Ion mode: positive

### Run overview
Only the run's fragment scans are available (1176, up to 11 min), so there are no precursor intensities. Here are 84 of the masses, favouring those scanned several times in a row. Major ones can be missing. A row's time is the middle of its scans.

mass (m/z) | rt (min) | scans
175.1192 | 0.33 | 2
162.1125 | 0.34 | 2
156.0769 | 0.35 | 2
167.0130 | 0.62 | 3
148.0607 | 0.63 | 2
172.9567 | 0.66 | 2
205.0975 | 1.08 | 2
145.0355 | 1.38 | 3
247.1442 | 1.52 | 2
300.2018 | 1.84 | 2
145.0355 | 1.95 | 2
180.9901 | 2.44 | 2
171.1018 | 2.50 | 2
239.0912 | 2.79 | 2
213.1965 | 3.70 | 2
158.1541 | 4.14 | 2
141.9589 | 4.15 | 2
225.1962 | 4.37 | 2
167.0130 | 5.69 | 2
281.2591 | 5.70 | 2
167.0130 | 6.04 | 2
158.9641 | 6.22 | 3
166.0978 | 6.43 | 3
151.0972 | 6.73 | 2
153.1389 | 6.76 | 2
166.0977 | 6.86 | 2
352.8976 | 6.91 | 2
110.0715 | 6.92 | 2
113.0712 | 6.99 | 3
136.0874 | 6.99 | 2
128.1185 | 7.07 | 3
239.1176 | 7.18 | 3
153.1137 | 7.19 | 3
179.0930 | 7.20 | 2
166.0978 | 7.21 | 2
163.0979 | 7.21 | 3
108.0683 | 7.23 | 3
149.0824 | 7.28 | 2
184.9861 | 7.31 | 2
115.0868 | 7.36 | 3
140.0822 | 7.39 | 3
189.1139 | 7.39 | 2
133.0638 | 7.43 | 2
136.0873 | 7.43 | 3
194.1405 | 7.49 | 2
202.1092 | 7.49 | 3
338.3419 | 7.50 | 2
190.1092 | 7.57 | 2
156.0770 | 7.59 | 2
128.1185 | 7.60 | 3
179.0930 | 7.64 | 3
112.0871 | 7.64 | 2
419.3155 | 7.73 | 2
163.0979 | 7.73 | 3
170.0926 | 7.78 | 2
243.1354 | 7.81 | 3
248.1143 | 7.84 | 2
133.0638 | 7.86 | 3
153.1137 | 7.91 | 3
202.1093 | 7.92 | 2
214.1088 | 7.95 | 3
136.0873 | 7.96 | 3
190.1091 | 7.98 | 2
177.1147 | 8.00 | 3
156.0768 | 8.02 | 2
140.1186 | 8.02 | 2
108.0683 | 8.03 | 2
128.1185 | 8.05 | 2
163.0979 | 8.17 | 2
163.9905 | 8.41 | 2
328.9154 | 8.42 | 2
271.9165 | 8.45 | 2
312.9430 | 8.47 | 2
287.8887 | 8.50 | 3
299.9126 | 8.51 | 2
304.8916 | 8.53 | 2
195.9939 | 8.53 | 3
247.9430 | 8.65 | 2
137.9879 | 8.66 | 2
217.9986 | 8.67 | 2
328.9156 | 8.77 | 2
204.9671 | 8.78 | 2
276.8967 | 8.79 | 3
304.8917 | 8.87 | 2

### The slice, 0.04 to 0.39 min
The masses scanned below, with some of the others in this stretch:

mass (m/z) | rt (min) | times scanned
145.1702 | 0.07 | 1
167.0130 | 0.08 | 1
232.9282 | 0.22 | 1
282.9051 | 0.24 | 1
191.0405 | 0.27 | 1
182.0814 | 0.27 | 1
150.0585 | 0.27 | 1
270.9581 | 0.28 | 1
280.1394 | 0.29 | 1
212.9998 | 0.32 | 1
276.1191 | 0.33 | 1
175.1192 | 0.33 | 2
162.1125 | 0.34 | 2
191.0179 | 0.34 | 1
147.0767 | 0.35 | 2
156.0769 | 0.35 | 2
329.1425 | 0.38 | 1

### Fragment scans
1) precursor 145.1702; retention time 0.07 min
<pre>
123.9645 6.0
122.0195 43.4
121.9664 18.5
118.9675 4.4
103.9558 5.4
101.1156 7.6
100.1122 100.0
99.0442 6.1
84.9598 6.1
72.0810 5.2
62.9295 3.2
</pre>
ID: C8H21N2+; most likely C8H20N2 as [M+H]+. No structure assigned. Estimated probability 0.93. Class: Organonitrogen compounds.
Peak formulas, by exact mass:
- 72.0810 C4H10N+ loss of C4H11N
- 100.1122 C6H14N+ loss of C2H7N

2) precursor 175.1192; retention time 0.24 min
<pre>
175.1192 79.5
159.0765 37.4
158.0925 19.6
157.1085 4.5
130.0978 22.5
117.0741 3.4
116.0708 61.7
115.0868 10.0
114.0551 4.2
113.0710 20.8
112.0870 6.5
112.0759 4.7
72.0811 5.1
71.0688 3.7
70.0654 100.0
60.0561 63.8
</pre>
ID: Neutral formula C6H14N4O2 ([M+H]+); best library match Arginine, SMILES N=C(N)NCCCC(N)C(=O)O. (Carboxylic acids and derivatives).
Peak formulas, by exact mass:
- 70.0654 C4H8N+
- 72.0811 C4H10N+
- 112.0870 C5H10N3+ loss of CH5NO2
- 113.0710 C5H9N2O+ loss of CH6N2O
- 115.0868 C5H11N2O+ loss of CH4N2O
- 116.0708 C5H10NO2+ from *CCCC(N)C(=O)O
- 130.0978 C5H12N3O+ loss of CH3NO
- 157.1085 C6H13N4O+ loss of H2O
- 158.0925 C6H12N3O2+ loss of NH3
- 175.1192 precursor

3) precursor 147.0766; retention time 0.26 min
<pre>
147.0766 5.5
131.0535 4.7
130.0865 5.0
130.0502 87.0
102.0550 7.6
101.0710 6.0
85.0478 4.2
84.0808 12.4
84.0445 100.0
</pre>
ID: Putatively Glutamine (C5H10N2O3, [M+H]+): N=C(O)CCC(N)C(=O)O A positional isomer or stereoisomer could give the same spectrum. Class: Organic acids and derivatives > Carboxylic acids and derivatives.
Peak formulas, by exact mass:
- 84.0445 C4H6NO+ loss of CH5NO2
- 101.0710 C4H9N2O+ loss of CH2O2
- 102.0550 C4H8NO2+ loss of CH3NO
- 130.0502 C5H8NO3+ loss of NH3
- 147.0766 precursor

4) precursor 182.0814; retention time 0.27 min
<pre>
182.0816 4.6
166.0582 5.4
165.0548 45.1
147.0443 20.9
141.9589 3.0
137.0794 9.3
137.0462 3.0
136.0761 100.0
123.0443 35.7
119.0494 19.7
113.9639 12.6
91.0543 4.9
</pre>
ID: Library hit: Tyrosine; C9H11NO3; [M+H]+; c1cc(CC(N)C(=O)O)ccc1O. (Organic acids and derivatives / Carboxylic acids and derivatives).
Peak formulas, by exact mass:
- 91.0543 C7H7+ loss of C2H5NO3
- 119.0494 C8H7O+ loss of CH5NO2
- 123.0443 C7H7O2+ loss of C2H5NO
- 136.0761 C8H10NO+ loss of CH2O2
- 147.0443 C9H7O2+ loss of H2O + NH3
- 165.0548 C9H9O3+ loss of NH3
- 182.0816 precursor

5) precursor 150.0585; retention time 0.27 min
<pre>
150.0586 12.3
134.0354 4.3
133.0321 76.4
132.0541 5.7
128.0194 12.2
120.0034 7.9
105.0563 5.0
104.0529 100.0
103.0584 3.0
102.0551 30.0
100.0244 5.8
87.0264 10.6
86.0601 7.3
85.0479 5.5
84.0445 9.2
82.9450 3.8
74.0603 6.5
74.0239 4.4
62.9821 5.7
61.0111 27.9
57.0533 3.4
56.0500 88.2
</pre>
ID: Methionine, C5H11NO2S, [M+H]+, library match (level 2). SMILES OC(=O)C(N)CCSC Isomers are not excluded. Belongs to Carboxylic acids and derivatives.
Peak formulas, by exact mass:
- 56.0500 C3H6N+ loss of C2H6O2S
- 61.0111 C2H5S+ loss of C3H7NO2
- 74.0239 C2H4NO2+ loss of C3H8S
- 74.0603 C3H8NO+ loss of C2H4OS
- 84.0445 C4H6NO+
- 87.0264 C4H7S+ loss of CH5NO2
- 102.0551 C4H8NO2+ loss of CH4S
- 104.0529 C4H10NS+ loss of CH2O2
- 133.0321 C5H9O2S+ loss of NH3
- 150.0586 precursor

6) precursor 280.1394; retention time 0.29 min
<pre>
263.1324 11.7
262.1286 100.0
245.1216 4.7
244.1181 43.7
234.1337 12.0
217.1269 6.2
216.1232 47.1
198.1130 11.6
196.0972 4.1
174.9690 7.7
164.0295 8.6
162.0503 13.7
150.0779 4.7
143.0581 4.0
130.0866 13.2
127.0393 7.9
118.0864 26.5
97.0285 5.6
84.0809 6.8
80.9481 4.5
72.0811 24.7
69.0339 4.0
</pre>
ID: C11H22NO7+; most likely C11H21NO7 as [M+H]+. No structure assigned. Estimated probability 0.98. Class: Carboxylic acids and derivatives.
Candidates for C11H21NO7 [M+H]+, with the chance of each:
- N-(1-Deoxy-1-fructosyl)valine, CC(C)C(NCC1(O)OC(CO)C(O)C1O)C(=O)O: 0.16
- CC(C)C(NCC(=O)C(O)C(O)C(O)CO)C(=O)O: 0.08
- N-(1-deoxy-fructopyranos-1-yl)-valine betaine, CC(C)C(NCC1(O)OCC(O)C(O)C1O)C(=O)O: 0.07
- none of these: 0.69
Peak formulas, by exact mass:
- 72.0811 C4H10N+
- 84.0809 C5H10N+
- 97.0285 C5H5O2+
- 118.0864 C5H12NO2+
- 127.0393 C6H7O3+
- 130.0866 C6H12NO2+
- 196.0972 C10H14NO3+
- 198.1130 C10H16NO3+
- 216.1232 C10H18NO4+ loss of CH2O2 + H2O
- 234.1337 C10H20NO5+ loss of CH2O2
- 244.1181 C11H18NO5+ loss of 2 H2O
- 262.1286 C11H20NO6+ loss of H2O

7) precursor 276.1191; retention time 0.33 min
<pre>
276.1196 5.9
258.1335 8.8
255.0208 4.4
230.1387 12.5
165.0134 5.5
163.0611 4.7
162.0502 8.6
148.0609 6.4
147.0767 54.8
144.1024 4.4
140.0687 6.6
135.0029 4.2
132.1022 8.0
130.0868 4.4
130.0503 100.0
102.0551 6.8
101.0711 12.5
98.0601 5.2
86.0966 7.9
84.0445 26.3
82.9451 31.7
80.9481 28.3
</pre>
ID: Ion formula C10H18N3O6+; adduct and structure open. Estimated probability 0.99. Class: Carboxylic acids and derivatives.
Peak formulas, by exact mass:
- 84.0445 C4H6NO+
- 86.0966 C5H12N+
- 98.0601 C5H8NO+
- 101.0711 C4H9N2O+
- 102.0551 C4H8NO2+
- 130.0503 C5H8NO3+
- 130.0868 C6H12NO2+
- 132.1022 C6H14NO2+
- 135.0029 C2H3N2O5+
- 144.1024 C7H14NO2+
- 147.0767 C5H11N2O3+
- 148.0609 C5H10NO4+
- 163.0611 C6H11O5+
- 276.1196 precursor

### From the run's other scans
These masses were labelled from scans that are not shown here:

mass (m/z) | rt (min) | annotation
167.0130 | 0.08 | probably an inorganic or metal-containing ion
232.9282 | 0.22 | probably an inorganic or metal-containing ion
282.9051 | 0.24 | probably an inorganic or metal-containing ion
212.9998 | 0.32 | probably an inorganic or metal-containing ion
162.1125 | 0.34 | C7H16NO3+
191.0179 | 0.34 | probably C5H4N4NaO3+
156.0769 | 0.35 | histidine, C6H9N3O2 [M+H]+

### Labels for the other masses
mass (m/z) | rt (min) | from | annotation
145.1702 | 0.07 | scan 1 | probably C8H20N2 [M+H]+
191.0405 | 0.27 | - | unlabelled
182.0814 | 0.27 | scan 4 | putatively Tyrosine, C9H11NO3 [M+H]+
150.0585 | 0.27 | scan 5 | putatively Methionine, C5H11NO2S [M+H]+
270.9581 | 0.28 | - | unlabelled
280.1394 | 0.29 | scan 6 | probably C11H21NO7 [M+H]+
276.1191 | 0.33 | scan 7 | C10H18N3O6+
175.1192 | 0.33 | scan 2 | putatively Arginine, C6H14N4O2 [M+H]+
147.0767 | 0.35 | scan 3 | putatively Glutamine, C5H10N2O3 [M+H]+
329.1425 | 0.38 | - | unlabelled